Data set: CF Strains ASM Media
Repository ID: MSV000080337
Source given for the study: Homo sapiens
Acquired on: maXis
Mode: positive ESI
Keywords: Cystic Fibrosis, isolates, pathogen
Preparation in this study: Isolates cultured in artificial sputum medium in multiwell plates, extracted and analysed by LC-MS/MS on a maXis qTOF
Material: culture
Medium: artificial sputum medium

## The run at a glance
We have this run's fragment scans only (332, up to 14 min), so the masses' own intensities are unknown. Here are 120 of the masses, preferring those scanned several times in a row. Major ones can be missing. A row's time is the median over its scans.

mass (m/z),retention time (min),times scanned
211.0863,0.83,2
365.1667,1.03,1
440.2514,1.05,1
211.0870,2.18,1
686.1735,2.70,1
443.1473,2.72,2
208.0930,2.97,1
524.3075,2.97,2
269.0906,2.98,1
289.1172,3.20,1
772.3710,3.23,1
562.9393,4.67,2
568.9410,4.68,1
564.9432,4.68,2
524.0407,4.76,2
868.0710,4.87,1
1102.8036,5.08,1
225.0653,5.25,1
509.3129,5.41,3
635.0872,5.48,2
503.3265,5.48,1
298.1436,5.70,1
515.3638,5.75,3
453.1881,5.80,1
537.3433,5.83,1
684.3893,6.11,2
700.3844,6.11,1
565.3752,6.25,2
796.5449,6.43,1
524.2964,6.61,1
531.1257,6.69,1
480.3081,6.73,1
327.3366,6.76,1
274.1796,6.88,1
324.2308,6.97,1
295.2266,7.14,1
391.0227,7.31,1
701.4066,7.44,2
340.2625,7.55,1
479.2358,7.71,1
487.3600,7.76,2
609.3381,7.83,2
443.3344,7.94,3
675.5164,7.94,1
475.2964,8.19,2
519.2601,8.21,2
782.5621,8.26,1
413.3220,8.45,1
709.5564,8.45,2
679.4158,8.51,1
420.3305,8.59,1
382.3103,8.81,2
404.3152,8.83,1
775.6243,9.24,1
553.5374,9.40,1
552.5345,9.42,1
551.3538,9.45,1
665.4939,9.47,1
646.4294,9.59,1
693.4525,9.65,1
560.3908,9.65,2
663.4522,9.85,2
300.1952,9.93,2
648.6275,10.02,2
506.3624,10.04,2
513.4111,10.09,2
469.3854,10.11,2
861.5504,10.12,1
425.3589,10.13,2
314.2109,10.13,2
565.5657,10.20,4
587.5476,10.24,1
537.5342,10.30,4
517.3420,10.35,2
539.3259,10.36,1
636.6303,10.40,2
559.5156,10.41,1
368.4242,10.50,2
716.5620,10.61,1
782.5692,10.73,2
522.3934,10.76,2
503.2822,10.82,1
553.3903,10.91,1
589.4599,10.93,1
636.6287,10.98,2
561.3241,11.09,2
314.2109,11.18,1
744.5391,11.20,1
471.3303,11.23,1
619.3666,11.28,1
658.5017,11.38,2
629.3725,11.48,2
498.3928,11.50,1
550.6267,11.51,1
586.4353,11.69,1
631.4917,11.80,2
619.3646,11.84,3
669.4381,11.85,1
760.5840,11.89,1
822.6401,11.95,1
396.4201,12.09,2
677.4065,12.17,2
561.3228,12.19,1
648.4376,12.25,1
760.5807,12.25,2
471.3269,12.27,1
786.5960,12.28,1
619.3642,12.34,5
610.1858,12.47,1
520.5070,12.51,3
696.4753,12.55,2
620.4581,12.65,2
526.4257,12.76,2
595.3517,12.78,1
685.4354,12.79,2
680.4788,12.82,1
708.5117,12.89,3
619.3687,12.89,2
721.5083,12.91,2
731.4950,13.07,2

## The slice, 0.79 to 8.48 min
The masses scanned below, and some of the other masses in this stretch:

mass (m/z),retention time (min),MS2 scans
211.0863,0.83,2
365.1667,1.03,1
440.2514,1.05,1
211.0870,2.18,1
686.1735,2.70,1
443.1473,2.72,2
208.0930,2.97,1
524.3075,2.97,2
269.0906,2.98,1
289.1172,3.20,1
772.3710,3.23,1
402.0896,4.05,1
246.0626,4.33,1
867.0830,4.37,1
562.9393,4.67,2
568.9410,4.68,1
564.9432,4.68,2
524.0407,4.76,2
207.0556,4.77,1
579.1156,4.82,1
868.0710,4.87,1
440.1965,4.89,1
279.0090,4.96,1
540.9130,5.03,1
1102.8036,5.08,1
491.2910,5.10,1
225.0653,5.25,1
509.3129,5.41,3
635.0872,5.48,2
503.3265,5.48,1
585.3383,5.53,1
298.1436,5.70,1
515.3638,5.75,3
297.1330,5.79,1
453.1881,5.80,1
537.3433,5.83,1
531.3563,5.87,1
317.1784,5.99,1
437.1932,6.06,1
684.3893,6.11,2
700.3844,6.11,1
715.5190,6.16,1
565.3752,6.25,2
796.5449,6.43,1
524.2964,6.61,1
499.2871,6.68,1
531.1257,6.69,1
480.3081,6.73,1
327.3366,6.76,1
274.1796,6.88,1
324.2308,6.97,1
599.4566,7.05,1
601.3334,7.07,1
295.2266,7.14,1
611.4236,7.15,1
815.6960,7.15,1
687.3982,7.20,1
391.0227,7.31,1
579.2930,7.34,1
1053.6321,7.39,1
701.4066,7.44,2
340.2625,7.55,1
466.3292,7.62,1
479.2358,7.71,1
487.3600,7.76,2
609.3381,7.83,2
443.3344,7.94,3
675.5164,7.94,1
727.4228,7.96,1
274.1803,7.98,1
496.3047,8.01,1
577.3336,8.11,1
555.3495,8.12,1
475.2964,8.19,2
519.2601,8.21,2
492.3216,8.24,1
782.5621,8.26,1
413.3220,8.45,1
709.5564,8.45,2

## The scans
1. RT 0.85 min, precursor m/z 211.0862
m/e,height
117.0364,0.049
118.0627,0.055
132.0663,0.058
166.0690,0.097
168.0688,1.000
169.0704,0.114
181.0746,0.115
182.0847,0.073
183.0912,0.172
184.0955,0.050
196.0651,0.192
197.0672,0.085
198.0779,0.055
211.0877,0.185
Ion C13H11N2O+, likely [M+H]+ of C13H10N2O; structure open. This scan alone may not settle the call. (p = 0.79).
Structure candidates, most likely first: Pyocyanin, C[n+]1c2ccccc2nc2c([O-])cccc21 as [M+H]+ 35% | C[n+]1c2ccccc2nc2cc(O)ccc21 as [M]+ 3% | something else 62%
Assigned peaks: m/z 181.0746 C12H9N2+ (loss of CH2O) | m/z 183.0912 C12H11N2+ (loss of CO) | m/z 211.0877 C13H11N2O+ (precursor)

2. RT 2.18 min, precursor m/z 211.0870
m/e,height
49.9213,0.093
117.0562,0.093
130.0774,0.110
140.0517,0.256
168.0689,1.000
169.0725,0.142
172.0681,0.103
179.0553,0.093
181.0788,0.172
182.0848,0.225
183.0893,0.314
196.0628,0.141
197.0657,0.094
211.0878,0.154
Ion C13H11N2O+, likely [M+H]+ of C13H10N2O; structure open. (p = 0.96).
Structure candidates, most likely first: Pyocyanin, C[n+]1c2ccccc2nc2c([O-])cccc21 as [M+H]+ 21% | 1-Methoxyphenazine, COc1cccc2nc3ccccc3nc12 as [M+H]+ 12% | C[n+]1c2ccccc2nc2cc(O)ccc21 as [M]+ 10% | something else 57%

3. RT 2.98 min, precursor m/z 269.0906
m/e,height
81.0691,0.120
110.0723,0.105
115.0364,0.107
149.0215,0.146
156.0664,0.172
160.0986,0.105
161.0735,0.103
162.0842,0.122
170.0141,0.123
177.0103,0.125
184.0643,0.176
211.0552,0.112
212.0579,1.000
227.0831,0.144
Ion C15H13N2O3+, likely [M+H]+ of C15H12N2O3; structure open. This scan alone may not settle the call. (p = 0.73).
Assigned peaks: m/z 227.0831 C13H11N2O2+ (loss of C2H2O)

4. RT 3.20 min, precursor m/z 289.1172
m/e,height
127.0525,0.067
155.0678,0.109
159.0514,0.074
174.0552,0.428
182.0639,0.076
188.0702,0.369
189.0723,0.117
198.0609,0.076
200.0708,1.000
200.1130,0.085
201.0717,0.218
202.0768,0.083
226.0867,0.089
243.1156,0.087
Tentative composition C15H17N2O4+. (p = 0.57).
Assigned peaks: m/z 174.0552 C10H8NO2+ | m/z 188.0702 C11H10NO2+ | m/z 200.0708 C12H10NO2+ (loss of C3H7NO2) | m/z 226.0867 C14H12NO2+ (loss of CH5NO2)

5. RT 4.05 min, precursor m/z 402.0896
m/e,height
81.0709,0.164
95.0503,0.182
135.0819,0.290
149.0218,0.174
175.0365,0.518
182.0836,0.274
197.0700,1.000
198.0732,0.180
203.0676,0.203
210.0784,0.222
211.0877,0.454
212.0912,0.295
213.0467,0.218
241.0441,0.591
By mass alone: 95.0503 C6H7O+, 81.0709 C6H9+. No confident formula. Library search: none.

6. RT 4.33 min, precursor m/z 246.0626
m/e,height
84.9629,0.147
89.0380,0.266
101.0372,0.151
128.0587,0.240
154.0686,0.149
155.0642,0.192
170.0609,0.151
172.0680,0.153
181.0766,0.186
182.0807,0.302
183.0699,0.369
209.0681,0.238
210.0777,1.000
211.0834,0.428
Ion formula C13H9N3NaO+; adduct and structure open. This ion alone may not settle the call. Some main peaks are unassigned, so the spectrum may be mixed.

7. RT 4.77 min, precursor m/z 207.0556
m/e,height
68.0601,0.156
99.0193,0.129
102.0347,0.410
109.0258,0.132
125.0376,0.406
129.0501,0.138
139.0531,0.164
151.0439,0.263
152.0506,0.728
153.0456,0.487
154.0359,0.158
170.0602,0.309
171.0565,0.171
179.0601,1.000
Ion formula C13H7N2O+; adduct and structure open. (p = 0.95).
Structure candidates for C13H8N2O2 [M+H-H2O]+, most likely first: phenazine-1-carboxylic acid, O=C(O)c1cccc2nc3ccccc3nc12 22% | something else 78%
Assigned peaks: m/z 102.0347 C7H4N+ | m/z 139.0531 C11H7+ (loss of C2N2O) | m/z 152.0506 C11H6N+ (loss of C2HNO) | m/z 179.0601 C12H7N2+ (loss of CO)

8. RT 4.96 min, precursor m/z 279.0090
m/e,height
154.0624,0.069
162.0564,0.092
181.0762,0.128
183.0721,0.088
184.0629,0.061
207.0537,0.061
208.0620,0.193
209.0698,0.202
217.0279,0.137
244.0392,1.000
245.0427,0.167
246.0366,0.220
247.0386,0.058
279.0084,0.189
Ion C13H9Cl2N2O+, likely [M+H]+ of C13H8Cl2N2O; structure open. (p = 0.92).
Assigned peaks: m/z 181.0762 C12H9N2+ (loss of CCl2O) | m/z 209.0698 C13H9N2O+ (loss of Cl2) | m/z 279.0084 C13H9Cl2N2O+ (precursor)

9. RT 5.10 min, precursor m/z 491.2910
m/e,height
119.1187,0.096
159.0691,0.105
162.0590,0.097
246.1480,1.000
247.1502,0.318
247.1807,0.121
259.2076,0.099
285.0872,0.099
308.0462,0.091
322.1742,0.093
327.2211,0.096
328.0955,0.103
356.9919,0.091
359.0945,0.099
Tentative composition C30H39N2O4+. This ion alone may not settle the call. (p = 0.67).
Assigned peaks: m/z 119.1187 C5H15N2O+ | m/z 246.1480 C15H20NO2+ | m/z 247.1807 C15H23N2O+ | m/z 259.2076 C18H27O+ | m/z 285.0872 C15H13N2O4+

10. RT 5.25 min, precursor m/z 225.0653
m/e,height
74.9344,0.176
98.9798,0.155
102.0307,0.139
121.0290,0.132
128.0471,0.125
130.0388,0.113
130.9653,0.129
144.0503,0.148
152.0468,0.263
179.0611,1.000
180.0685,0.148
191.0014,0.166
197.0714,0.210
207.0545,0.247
[M+H]+ of C13H8N2O2; a weak lead is phenazine-1-carboxylic acid, O=C(O)c1cccc2nc3ccccc3nc12 or something close to it. (p = 0.61).
Structure candidates for C13H8N2O2 [M+H]+, most likely first: phenazine-1-carboxylic acid, O=C(O)c1cccc2nc3ccccc3nc12 44% | something else 56%
Assigned peaks: m/z 121.0290 C7H5O2+ | m/z 179.0611 C12H7N2+ (loss of CH2O2) | m/z 197.0714 C12H9N2O+ (loss of CO) | m/z 207.0545 C13H7N2O+ (loss of H2O)

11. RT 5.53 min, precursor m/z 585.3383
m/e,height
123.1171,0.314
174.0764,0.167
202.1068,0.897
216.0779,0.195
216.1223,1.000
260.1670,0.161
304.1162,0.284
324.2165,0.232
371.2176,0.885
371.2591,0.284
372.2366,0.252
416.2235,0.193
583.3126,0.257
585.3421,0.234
By mass alone: 123.1171 C9H15+. No confident formula. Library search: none.

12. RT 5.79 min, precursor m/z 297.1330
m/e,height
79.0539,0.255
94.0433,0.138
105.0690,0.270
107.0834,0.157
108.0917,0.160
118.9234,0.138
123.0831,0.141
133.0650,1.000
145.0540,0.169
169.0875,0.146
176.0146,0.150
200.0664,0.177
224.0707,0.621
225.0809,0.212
Tentative composition C15H21O6+. Some main peaks are unassigned, so the spectrum may be mixed.

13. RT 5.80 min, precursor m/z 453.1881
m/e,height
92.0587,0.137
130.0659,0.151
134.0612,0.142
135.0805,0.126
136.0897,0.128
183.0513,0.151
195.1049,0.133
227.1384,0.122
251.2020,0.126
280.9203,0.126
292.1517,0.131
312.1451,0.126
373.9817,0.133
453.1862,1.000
Tentative composition C24H30NaO7+. This scan alone may not settle the call.

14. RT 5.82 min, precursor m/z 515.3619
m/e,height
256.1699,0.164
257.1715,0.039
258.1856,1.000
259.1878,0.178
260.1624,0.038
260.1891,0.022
Ion formula C34H47N2O2+; adduct and structure open. (p = 0.99).
Assigned peaks: m/z 256.1699 C17H22NO+ | m/z 258.1856 C17H24NO+

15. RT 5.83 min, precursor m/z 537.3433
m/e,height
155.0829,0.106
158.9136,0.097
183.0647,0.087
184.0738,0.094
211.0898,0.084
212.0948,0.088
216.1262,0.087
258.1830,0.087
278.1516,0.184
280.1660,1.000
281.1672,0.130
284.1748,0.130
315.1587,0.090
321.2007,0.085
Ion formula C34H46N2NaO2+; adduct and structure open. This ion alone may not settle the call. (p = 0.96).
Assigned peaks: m/z 258.1830 C15H25NNaO+ | m/z 278.1516 C17H21NNaO+ | m/z 280.1660 C17H23NNaO+

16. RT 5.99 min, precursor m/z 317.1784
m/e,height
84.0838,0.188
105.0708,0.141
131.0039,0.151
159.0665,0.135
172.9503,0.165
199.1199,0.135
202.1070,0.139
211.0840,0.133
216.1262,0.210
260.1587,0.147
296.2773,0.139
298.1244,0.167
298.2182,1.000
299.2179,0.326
By mass alone: 105.0708 C8H9+. No confident formula. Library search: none.

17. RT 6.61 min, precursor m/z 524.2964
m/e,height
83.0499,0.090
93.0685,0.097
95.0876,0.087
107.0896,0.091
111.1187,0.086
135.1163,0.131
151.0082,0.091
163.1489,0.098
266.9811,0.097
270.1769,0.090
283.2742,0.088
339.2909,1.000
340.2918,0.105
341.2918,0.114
Ion C24H47NO9P+, likely [M+H]+ of C24H46NO9P; structure open. (p = 0.74). Likely class: Glycerophospholipids.
Assigned peaks: m/z 83.0499 C5H7O+ | m/z 135.1163 C10H15+ | m/z 163.1489 C12H19+ | m/z 339.2909 C21H39O3+

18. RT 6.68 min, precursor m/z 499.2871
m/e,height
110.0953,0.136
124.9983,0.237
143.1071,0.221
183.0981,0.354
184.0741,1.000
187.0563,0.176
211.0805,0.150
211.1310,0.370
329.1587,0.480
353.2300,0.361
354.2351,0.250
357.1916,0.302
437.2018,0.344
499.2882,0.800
Losses from the precursor: C6H10O4 to 353.2300. No confident formula. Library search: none.

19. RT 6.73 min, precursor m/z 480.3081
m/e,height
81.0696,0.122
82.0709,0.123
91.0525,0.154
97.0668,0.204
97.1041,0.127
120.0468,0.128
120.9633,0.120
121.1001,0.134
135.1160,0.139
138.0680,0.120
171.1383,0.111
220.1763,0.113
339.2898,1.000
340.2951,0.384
Level 3: LPE 18:1 | C23H46NO7P | [M+H]+.
Assigned peaks: m/z 81.0696 C6H9+ | m/z 121.1001 C9H13+ | m/z 135.1160 C10H15+ | m/z 171.1383 C10H19O2+ | m/z 339.2898 C21H39O3+

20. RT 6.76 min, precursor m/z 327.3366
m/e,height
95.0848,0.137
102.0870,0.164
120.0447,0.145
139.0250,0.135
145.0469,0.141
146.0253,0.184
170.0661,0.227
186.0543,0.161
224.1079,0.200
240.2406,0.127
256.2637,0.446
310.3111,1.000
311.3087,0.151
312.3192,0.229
Ion C20H43N2O+, likely [M+H]+ of C20H42N2O; structure open. Some main peaks are unassigned, so the spectrum may be mixed.

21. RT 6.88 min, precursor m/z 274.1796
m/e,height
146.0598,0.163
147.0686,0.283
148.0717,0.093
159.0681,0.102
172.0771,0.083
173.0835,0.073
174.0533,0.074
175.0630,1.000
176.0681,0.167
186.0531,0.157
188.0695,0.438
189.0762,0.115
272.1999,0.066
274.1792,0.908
Ion C17H24NO2+, likely [M+H]+ of C17H23NO2; structure open. (p = 0.93).
Structure candidates for C17H23NO2 [M+H]+, most likely first: 3-hydroxy-2-octyl-1H-quinolin-4-one, CCCCCCCCc1nc2ccccc2c(O)c1O (in silico) 10% | CCCCCCCc1[nH]c2ccccc2c(=O)c1OC (in silico) 3% | something else 87%
Assigned peaks: m/z 146.0598 C9H8NO+ | m/z 172.0771 C11H10NO+ | m/z 188.0695 C11H10NO2+ (loss of C6H14) | m/z 274.1792 C17H24NO2+ (precursor)

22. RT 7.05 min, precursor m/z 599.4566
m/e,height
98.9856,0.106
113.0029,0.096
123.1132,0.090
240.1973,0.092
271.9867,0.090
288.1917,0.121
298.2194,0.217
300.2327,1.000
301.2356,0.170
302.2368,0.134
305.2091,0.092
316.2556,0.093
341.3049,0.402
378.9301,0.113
Tentative composition C40H59N2O2+. This scan alone may not settle the call. (p = 0.76).
Assigned peaks: m/z 240.1973 C14H26NO2+ | m/z 300.2327 C20H30NO+

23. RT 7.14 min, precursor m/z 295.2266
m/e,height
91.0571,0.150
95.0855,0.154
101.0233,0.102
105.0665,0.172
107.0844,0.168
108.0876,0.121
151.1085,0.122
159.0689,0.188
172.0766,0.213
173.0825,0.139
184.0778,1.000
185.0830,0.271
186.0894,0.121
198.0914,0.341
Tentative composition C18H31O3+. This spectrum alone may not be enough to confirm it. Some main peaks are unassigned, so the spectrum may be mixed.

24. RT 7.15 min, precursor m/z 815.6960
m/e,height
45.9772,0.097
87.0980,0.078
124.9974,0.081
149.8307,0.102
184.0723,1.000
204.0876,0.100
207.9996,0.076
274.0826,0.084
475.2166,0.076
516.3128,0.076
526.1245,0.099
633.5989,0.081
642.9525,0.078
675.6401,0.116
[M+H]+ of SM 42:1;O2, C47H95N2O6P (rule-based lipid annotation). Sum composition; the individual chains are not resolved.
Assigned peaks: m/z 124.9974 C4HN2O3+ | m/z 184.0723 C5H15NO4P+ | m/z 207.9996 C5H7NO6P+ | m/z 274.0826 C11H17NO5P+

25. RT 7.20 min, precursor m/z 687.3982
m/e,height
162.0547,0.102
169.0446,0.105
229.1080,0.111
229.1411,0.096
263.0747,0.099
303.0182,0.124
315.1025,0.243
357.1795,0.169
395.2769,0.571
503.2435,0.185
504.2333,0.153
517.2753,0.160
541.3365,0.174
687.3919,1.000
Tentative composition C33H60NaO13+. This scan alone may not settle the call. (p = 0.83).
Assigned peaks: m/z 229.1080 C11H17O5+ | m/z 229.1411 C10H22NaO4+ | m/z 503.2435 C22H40NaO11+ | m/z 687.3919 C33H60NaO13+ (precursor)

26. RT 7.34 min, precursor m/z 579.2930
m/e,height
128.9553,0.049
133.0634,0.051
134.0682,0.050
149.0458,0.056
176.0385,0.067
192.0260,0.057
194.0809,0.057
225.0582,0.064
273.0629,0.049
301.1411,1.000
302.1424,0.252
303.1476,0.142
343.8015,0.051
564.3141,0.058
Tentative composition C32H44NaO8+. This scan alone may not settle the call. (p = 0.69).
Assigned peaks: m/z 133.0634 C7H10NaO+ | m/z 149.0458 C5H9O5+ | m/z 273.0629 C11H13O8+

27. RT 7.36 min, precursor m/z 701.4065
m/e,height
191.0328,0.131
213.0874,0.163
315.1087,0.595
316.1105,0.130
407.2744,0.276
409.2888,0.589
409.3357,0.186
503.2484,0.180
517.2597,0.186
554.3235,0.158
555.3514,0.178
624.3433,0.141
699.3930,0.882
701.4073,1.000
Losses from the precursor: C6H10O4 to 555.3514. Tentative formulas, best first: C42H52F3N4O2+, score 0.29; C41H54FN4O5+, score 0.26. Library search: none.

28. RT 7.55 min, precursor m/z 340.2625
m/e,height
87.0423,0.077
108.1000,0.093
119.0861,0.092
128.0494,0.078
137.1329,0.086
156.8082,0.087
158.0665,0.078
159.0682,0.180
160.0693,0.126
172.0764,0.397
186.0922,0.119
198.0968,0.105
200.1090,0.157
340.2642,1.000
Tentative composition C23H34NO+.

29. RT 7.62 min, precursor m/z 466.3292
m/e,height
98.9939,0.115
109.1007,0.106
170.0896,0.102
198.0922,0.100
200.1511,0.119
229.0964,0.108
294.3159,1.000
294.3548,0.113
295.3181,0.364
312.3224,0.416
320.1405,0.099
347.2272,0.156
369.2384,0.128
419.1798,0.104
A weak lead: LPE O-18:1, C23H48NO6P, [M+H]+.

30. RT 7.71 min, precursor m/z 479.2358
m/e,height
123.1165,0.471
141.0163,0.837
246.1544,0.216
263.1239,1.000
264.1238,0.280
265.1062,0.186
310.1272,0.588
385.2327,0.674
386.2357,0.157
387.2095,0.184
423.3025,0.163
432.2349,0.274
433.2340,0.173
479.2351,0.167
Ion C22H36N2NaO8+, likely [M+Na]+ of C22H36N2O8; structure open. This scan alone may not settle the call. (p = 0.86).
Assigned peaks: m/z 123.1165 C9H15+ | m/z 141.0163 C4H6NaO4+ | m/z 264.1238 C14H18NO4+ | m/z 433.2340 C21H34N2NaO6+ (loss of CH2O2) | m/z 479.2351 C22H36N2NaO8+ (precursor)

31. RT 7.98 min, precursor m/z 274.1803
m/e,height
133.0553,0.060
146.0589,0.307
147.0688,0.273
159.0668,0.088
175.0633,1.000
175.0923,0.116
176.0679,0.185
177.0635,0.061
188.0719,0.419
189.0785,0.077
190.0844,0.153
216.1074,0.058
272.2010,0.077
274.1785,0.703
Ion C17H24NO2+, likely [M+H]+ of C17H23NO2; structure open. (p = 0.92).
Structure candidates for C17H23NO2 [M+H]+, most likely first: 3-hydroxy-2-octyl-1H-quinolin-4-one, CCCCCCCCc1nc2ccccc2c(O)c1O (in silico) 10% | CCCCCCCc1[nH]c2ccccc2c(=O)c1OC (in silico) 3% | something else 87%
Assigned peaks: m/z 146.0589 C9H8NO+ | m/z 188.0719 C11H10NO2+ (loss of C6H14) | m/z 274.1785 C17H24NO2+ (precursor)

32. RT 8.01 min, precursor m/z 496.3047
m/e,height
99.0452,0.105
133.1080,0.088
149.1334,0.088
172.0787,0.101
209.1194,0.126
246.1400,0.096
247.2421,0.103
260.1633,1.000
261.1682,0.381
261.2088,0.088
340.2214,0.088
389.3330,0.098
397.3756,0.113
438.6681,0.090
By mass alone: 149.1334 C11H17+, 99.0452 C5H7O2+. No confident formula. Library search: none.

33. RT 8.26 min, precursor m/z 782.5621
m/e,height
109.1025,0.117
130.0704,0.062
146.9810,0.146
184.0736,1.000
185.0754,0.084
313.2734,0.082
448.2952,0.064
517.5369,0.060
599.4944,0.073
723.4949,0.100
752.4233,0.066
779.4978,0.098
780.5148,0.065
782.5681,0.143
Tentative composition C42H82NNaO8P+. This scan alone may not settle the call. (p = 0.57).
Assigned peaks: m/z 109.1025 C8H13+ | m/z 146.9810 C2H5NaO4P+ | m/z 313.2734 C19H37O3+ | m/z 448.2952 C24H44NNaO3P+ | m/z 517.5369 C36H69O+ | m/z 723.4949 C39H73NaO8P+ (loss of C3H9N) | m/z 782.5681 C42H82NNaO8P+ (precursor)

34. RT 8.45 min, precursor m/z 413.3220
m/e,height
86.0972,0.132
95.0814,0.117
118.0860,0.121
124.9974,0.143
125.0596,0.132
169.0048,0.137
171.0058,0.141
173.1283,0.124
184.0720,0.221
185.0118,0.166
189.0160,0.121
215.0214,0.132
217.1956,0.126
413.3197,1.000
By mass alone: 118.0860 C5H12NO2+, 86.0972 C5H12N+. No confident formula. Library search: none.

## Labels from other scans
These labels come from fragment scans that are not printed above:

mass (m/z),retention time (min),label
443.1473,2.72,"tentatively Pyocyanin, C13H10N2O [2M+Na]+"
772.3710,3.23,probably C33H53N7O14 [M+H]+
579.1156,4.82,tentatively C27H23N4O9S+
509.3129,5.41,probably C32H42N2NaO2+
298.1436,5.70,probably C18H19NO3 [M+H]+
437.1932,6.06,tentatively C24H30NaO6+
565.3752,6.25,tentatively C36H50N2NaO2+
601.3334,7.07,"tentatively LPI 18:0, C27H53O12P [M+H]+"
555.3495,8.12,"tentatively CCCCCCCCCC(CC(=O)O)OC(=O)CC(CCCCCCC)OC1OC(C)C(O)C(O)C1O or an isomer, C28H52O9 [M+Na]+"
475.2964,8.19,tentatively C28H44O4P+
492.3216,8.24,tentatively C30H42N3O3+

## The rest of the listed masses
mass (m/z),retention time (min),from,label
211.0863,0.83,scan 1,probably C13H10N2O [M+H]+
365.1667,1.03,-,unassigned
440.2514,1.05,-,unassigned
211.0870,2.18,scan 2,probably C13H10N2O [M+H]+
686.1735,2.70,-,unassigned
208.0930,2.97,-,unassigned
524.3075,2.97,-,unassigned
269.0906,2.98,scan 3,probably C15H12N2O3 [M+H]+
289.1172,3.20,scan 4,tentatively C15H17N2O4+
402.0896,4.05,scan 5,unassigned
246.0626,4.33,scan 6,probably C13H9N3NaO+ (the spectrum may be mixed)
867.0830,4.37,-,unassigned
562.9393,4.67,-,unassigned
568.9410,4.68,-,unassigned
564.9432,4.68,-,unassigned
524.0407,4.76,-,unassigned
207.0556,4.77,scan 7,C13H7N2O+
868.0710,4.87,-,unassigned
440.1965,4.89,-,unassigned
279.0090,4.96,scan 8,probably C13H8Cl2N2O [M+H]+
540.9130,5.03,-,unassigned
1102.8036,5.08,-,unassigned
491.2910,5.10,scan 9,tentatively C30H39N2O4+
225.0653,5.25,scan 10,"tentatively phenazine-1-carboxylic acid or an isomer, C13H8N2O2 [M+H]+"
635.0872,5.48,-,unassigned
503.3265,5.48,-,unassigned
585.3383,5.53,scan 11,unassigned
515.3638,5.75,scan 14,C34H47N2O2+
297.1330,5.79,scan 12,tentatively C15H21O6+ (the spectrum may be mixed)
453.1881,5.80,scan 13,tentatively C24H30NaO7+
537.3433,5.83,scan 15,probably C34H46N2NaO2+
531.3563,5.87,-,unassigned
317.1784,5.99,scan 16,unassigned
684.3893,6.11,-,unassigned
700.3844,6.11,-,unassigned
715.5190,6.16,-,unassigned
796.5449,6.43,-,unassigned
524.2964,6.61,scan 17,probably C24H46NO9P [M+H]+
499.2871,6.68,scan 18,unassigned
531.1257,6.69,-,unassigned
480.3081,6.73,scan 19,"LPE 18:1, C23H46NO7P [M+H]+"
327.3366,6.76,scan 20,probably C20H42N2O [M+H]+ (the spectrum may be mixed)
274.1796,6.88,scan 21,probably C17H23NO2 [M+H]+
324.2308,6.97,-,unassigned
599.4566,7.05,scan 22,tentatively C40H59N2O2+
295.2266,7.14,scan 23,tentatively C18H31O3+ (the spectrum may be mixed)
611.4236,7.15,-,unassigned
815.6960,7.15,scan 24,"SM 42:1;O2, C47H95N2O6P [M+H]+"
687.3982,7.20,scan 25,tentatively C33H60NaO13+
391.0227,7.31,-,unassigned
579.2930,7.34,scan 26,tentatively C32H44NaO8+
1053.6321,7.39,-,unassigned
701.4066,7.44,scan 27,unassigned
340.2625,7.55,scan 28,tentatively C23H34NO+
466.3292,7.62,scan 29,"tentatively LPE O-18:1, C23H48NO6P [M+H]+"
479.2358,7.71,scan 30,probably C22H36N2O8 [M+Na]+
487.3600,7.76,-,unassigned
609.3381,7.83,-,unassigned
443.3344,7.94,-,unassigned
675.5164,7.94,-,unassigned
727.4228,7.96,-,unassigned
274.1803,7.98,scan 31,probably C17H23NO2 [M+H]+
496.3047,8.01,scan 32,unassigned
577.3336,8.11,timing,probably [M+2Na-H]+ of the molecule that gives 555.3495 (C28H52O9)
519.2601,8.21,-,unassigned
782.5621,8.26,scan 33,tentatively C42H82NNaO8P+
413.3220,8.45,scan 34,unassigned
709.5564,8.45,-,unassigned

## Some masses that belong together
- At 8.12 min, 2 masses probably come from one molecule, tentatively CCCCCCCCCC(CC(=O)O)OC(=O)CC(CCCCCCC)OC1OC(C)C(O)C(O)C1O or an isomer (C28H52O9): 555.3495 [M+Na]+ and 577.3336 [M+2Na-H]+.